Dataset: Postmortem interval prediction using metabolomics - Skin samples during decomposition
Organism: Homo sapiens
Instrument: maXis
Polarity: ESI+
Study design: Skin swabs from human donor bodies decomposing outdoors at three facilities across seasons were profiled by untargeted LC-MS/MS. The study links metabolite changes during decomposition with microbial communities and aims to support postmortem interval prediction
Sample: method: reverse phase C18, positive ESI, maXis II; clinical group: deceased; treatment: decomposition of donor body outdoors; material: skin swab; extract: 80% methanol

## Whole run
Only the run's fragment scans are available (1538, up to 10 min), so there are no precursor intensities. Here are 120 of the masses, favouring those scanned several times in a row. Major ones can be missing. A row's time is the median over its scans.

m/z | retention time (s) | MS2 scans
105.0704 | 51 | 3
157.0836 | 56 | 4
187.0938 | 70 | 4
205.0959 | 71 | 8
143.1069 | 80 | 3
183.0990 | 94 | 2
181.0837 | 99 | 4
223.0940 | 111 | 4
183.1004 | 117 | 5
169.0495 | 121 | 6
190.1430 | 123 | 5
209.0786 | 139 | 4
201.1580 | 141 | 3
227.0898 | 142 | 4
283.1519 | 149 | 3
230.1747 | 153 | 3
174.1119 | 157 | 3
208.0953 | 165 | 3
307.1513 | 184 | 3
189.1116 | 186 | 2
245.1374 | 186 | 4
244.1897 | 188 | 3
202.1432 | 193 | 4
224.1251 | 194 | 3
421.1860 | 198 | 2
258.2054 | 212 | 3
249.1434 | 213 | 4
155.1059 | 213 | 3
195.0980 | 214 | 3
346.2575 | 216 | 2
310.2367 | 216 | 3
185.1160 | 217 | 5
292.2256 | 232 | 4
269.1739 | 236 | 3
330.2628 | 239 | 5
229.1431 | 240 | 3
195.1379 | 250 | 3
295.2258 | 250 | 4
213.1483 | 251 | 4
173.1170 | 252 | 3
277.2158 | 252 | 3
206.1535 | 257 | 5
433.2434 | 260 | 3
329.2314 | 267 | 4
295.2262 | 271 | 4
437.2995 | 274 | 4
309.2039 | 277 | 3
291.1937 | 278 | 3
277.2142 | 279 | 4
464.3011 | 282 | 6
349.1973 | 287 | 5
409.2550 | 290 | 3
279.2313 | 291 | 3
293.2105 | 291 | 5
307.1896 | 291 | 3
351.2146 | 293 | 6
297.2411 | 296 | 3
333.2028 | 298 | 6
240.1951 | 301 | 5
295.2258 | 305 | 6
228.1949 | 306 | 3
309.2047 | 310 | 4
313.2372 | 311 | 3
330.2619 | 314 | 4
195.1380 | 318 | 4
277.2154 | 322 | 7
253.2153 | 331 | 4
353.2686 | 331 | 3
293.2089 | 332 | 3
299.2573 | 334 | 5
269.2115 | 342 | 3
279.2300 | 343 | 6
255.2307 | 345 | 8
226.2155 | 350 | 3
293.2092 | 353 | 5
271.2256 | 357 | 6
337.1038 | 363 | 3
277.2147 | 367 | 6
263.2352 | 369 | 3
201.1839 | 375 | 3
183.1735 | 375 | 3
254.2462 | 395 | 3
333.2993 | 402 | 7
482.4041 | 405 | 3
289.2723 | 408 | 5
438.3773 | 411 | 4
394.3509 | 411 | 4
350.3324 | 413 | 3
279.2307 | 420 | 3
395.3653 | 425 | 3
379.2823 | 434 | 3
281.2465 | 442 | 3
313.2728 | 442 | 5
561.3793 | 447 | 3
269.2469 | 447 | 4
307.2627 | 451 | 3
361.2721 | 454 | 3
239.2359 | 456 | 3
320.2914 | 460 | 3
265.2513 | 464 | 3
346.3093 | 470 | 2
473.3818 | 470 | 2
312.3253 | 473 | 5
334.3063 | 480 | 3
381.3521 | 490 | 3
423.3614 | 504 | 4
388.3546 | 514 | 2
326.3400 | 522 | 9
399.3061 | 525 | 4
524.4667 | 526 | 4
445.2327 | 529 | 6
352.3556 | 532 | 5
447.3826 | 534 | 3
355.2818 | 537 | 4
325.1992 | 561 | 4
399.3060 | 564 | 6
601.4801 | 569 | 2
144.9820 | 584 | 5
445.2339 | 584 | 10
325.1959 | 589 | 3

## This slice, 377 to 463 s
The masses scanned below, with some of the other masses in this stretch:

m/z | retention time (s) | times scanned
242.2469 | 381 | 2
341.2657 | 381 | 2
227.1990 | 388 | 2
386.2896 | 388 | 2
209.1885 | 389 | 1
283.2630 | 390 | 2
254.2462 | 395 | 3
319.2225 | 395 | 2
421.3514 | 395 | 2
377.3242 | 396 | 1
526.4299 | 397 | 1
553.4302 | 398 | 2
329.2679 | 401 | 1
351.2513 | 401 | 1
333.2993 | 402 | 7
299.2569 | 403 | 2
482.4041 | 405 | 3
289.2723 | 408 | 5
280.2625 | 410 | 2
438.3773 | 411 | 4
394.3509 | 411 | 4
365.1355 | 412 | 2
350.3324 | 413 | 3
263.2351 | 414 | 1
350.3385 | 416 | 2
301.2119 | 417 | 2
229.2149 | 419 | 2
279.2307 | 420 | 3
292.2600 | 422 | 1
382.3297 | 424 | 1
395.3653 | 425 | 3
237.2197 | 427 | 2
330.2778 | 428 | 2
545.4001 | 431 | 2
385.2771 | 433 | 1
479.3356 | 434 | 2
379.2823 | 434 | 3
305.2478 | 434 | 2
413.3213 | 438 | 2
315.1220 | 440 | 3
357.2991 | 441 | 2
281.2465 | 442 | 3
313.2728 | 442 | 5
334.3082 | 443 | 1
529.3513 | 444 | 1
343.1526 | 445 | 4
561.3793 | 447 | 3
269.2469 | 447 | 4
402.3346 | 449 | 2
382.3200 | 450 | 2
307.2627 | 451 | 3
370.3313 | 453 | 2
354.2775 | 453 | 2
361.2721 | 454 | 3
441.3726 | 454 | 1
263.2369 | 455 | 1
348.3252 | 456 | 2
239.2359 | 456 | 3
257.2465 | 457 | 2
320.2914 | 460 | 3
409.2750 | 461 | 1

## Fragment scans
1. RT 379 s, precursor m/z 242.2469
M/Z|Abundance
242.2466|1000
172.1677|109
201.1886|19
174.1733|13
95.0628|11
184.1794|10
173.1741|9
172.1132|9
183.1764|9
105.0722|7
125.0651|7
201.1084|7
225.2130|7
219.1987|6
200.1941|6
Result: Best ion formula, uncertain: C15H32NO+.

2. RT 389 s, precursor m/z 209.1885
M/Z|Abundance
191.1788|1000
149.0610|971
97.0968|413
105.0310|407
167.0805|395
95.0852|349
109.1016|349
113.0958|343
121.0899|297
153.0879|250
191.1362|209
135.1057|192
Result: Losses from the precursor: H2O to 191.1788. By mass alone: 109.1016 C8H13+.

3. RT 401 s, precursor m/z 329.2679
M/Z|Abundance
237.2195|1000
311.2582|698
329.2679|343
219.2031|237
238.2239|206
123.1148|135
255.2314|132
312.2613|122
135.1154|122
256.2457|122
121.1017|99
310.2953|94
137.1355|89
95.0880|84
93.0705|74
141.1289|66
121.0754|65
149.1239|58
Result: Losses from the precursor: H2O to 311.2582. Likely the lipid MG 16:1 (C19H36O4, [M+H]+).

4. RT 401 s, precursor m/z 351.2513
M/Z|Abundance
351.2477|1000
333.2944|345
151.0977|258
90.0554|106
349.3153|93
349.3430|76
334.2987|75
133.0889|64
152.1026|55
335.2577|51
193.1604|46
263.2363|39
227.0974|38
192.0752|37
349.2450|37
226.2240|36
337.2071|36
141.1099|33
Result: Elutes with scan 3, and together they fit one molecule, C19H36O4, as [M+H]+ there and [M+Na]+ here. So this ion is probably C19H36NaO4+.

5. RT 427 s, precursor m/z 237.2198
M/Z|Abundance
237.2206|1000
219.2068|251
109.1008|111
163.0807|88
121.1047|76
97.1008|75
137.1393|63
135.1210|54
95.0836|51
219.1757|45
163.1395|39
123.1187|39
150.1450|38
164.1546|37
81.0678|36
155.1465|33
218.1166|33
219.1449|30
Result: Composition C16H29O+; not identified further.

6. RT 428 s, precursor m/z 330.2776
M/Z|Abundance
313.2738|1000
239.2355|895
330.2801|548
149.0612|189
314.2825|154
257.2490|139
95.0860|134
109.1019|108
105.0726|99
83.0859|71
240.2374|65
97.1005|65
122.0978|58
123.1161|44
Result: C22H36NO+; most likely C22H35NO as [M+H]+. No structure assigned. This scan alone may not settle the call.

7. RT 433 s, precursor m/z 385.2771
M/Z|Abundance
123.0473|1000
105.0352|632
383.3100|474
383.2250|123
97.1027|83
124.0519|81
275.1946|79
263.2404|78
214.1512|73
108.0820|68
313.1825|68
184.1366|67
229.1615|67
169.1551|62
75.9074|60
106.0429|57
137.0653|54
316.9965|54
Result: By mass alone: 108.0820 C7H10N+, 97.1027 C7H13+.

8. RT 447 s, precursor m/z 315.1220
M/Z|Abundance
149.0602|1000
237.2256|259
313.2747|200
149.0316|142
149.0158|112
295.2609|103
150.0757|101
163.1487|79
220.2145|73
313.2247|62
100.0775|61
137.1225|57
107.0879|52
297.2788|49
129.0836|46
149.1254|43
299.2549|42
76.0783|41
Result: Likely Diethylene glycol dibenzoate, O=C(OCCOCCOC(=O)c1ccccc1)c1ccccc1 (C18H18O5, [M+H]+). This scan alone may not settle the call.
Candidates for C18H18O5 [M+H]+, with the chance of each: Diethylene glycol dibenzoate, O=C(OCCOCCOC(=O)c1ccccc1)c1ccccc1: 76% | not listed: 24%

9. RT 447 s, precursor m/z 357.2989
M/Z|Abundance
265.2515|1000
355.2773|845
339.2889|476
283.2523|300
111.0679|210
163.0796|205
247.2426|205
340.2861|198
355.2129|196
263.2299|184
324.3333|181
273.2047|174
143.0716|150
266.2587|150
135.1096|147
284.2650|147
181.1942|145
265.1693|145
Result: Losses from the precursor: H2O to 339.2889. Composition C21H41O4+; not identified further.

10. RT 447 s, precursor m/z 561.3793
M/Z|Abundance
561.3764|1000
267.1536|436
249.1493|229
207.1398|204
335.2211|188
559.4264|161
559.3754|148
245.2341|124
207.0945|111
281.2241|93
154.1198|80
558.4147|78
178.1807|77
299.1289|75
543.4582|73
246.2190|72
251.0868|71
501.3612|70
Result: Losses from the precursor: C2H4O2 to 501.3612.

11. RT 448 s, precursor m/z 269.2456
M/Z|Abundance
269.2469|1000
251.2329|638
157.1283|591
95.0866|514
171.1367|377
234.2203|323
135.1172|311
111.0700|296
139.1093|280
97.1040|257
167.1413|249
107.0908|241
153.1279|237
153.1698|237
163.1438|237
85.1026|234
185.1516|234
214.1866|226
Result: Best ion formula, uncertain: C17H33O2+. Much of the strong signal is not assigned to this ion.

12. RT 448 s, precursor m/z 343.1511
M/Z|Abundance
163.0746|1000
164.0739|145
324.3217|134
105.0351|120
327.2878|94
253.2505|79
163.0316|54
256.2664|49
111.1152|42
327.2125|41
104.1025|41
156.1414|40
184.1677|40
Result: [M+H]+ of C20H22O5; best candidate, uncertain: Di(propylene glycol) dibenzoate, CC(COCC(C)OC(=O)c1ccccc1)OC(=O)c1ccccc1. This scan alone may not settle the call.
Candidates for C20H22O5 [M+H]+, with the chance of each: Di(propylene glycol) dibenzoate, CC(COCC(C)OC(=O)c1ccccc1)OC(=O)c1ccccc1: 59% | 2-(2-benzoyloxypropoxy)propyl benzoate, CC(COC(=O)c1ccccc1)OCC(C)OC(=O)c1ccccc1: 6% | 3-(3-benzoyloxypropoxy)propyl benzoate, O=C(OCCCOCCCOC(=O)c1ccccc1)c1ccccc1: 5% | not listed: 30%

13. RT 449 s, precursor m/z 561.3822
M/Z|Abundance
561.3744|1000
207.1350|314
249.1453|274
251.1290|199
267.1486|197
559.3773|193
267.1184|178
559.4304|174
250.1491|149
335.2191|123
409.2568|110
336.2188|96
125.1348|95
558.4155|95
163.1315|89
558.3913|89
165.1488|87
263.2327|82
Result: By mass alone: 163.1315 C8H19O3+.

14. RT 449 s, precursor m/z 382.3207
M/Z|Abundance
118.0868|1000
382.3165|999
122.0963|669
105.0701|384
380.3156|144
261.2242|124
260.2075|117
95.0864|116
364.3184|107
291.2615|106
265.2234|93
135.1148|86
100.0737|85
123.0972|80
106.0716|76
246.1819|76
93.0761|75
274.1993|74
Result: Losses from the precursor: C3H9NO2 to 291.2615. By mass alone: 118.0868 C5H12NO2+, 95.0864 C7H11+.

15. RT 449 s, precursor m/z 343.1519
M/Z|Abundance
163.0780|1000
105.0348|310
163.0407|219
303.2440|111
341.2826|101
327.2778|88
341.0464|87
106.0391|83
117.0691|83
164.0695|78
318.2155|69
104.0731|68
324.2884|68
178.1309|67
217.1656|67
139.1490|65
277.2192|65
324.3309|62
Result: Best ion formula, uncertain: C20H23O5+. Much of the strong signal is not assigned to this ion.

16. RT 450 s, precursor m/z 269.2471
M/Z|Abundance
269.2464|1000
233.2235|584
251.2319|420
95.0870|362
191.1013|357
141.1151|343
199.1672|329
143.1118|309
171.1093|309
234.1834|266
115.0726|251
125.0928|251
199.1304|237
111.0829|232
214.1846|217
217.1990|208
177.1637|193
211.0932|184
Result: Composition C17H33O2+; not identified further. This scan alone may not settle the call. Much of the strong signal is not assigned to this ion.

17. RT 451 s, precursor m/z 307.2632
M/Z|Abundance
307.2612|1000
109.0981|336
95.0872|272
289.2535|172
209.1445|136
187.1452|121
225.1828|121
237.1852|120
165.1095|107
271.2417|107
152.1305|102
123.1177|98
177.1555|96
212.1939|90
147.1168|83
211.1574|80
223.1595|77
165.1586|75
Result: Losses from the precursor: H2O to 289.2535, 2 H2O to 271.2417. Composition C20H35O2+; not identified further.

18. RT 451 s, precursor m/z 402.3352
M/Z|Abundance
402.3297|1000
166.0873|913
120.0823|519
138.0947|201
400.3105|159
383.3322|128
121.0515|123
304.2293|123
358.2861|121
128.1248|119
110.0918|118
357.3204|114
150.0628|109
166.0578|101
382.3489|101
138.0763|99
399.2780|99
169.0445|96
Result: Ranked ion formulas (unconfirmed): C26H44NO2+, score 0.32.

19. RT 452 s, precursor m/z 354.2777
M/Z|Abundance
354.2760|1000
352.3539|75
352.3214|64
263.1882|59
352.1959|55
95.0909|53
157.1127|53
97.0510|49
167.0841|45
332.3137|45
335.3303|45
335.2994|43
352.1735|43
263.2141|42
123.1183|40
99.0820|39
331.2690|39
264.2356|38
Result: Composition C22H37NNaO+; not identified further. This ion alone may not settle the call.

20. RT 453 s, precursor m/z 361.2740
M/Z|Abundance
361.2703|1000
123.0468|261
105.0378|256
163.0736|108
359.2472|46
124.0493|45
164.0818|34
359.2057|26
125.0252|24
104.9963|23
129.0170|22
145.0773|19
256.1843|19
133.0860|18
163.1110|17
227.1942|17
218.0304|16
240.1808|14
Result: Best ion formula, uncertain: C21H38NaO3+. This ion alone may not settle the call.

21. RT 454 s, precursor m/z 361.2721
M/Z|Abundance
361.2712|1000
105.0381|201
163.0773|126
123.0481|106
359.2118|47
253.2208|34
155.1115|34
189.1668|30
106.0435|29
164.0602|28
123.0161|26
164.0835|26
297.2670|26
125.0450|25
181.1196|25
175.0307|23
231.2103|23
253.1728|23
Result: Composition C21H38NaO3+; not identified further. This ion alone may not settle the call.

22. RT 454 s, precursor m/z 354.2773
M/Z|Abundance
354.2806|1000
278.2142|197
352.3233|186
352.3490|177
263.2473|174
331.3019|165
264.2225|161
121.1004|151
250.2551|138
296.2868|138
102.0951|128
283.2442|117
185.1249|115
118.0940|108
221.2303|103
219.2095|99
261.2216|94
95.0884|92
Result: Best ion formula, uncertain: C22H37NNaO+. This ion alone may not settle the call.

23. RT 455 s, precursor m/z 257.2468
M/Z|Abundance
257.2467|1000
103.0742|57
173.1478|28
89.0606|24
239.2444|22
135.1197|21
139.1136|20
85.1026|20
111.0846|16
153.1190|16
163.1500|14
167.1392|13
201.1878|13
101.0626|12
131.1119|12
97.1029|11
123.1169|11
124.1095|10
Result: Composition C16H33O2+; not identified further.

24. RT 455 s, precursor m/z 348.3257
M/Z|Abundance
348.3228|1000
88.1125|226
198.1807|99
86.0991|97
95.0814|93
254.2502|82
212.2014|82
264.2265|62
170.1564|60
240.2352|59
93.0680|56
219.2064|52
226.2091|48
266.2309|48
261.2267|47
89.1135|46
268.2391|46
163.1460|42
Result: Composition C23H42NO+; not identified further.

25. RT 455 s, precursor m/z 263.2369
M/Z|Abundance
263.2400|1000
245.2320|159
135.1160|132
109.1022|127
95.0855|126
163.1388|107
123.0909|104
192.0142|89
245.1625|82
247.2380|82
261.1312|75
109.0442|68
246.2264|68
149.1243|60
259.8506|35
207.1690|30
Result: Best ion formula, uncertain: C18H31O+.

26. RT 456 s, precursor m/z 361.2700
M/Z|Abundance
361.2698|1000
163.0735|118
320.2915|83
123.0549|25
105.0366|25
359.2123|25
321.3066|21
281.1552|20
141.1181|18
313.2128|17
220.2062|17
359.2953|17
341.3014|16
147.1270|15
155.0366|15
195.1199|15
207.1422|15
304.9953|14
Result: Composition C21H38NaO3+; not identified further. This ion alone may not settle the call.

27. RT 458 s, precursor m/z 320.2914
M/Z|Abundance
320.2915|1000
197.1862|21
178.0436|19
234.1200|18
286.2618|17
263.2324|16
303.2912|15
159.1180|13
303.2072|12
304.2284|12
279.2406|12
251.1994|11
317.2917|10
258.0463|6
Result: Best ion formula, uncertain: C19H39NNaO+. This ion alone may not settle the call.

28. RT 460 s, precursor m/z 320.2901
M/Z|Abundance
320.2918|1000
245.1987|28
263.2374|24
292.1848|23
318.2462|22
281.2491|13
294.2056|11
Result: Best ion formula, uncertain: C19H39NNaO+. This ion alone may not settle the call.

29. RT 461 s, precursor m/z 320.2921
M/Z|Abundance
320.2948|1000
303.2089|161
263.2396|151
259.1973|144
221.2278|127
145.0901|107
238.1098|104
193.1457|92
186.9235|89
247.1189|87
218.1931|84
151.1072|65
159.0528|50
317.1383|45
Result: Best ion formula, uncertain: C19H39NNaO+. This ion alone may not settle the call.

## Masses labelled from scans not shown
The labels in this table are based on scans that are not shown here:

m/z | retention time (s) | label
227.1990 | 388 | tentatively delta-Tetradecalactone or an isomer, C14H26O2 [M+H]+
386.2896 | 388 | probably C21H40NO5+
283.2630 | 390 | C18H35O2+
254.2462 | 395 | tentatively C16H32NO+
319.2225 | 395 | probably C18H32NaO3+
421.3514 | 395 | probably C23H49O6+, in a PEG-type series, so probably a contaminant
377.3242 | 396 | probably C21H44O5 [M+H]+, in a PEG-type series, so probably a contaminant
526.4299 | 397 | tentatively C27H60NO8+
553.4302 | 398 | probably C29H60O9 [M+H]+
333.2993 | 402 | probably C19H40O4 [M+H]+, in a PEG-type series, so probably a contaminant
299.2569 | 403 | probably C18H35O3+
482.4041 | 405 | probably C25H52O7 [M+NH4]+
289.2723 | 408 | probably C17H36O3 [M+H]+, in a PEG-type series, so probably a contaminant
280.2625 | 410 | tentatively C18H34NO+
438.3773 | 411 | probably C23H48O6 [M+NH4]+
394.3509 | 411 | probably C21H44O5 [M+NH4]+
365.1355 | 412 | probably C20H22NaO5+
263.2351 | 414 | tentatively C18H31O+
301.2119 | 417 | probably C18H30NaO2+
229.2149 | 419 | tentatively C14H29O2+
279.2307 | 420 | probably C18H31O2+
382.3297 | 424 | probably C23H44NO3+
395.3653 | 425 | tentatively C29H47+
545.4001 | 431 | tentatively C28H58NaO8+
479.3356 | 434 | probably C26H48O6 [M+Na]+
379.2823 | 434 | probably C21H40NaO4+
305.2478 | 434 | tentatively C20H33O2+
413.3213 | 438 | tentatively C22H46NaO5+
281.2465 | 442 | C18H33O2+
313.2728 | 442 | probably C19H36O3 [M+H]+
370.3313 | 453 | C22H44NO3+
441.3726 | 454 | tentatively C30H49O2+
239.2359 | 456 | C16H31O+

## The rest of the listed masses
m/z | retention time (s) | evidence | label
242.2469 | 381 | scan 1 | tentatively C15H32NO+
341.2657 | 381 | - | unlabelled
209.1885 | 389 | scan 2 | unlabelled
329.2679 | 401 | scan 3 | likely MG 16:1, C19H36O4 [M+H]+
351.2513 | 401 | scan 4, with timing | probably [M+Na]+ of the molecule that gives 329.2679 (likely MG 16:1)
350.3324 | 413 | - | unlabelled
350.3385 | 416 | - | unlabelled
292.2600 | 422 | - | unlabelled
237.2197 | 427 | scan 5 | probably C16H29O+
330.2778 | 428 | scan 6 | probably C22H35NO [M+H]+
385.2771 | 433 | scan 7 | unlabelled
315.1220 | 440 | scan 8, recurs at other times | likely Diethylene glycol dibenzoate, C18H18O5 [M+H]+, usually a lab contaminant (perhaps background, or a peak's tail)
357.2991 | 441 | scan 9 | probably C21H41O4+
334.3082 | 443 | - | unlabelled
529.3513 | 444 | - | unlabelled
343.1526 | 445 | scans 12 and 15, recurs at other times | tentatively Di(propylene glycol) dibenzoate, C20H22O5 [M+H]+, usually a lab contaminant (perhaps background, or a peak's tail)
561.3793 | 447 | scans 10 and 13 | unlabelled
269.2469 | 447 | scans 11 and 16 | tentatively C17H33O2+ (the spectrum may be mixed)
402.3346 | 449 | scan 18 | unlabelled
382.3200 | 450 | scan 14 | unlabelled
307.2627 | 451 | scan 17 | probably C20H35O2+
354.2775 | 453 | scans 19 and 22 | probably C22H37NNaO+
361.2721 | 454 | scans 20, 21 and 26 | tentatively C21H38NaO3+
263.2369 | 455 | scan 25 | tentatively C18H31O+
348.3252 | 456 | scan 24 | probably C23H42NO+
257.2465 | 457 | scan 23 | probably C16H33O2+
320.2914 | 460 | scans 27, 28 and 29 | tentatively C19H39NNaO+
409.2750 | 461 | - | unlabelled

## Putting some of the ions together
- At 401 s, 2 masses probably come from one molecule, likely MG 16:1 (C19H36O4): 329.2679 [M+H]+ and 351.2513 [M+Na]+.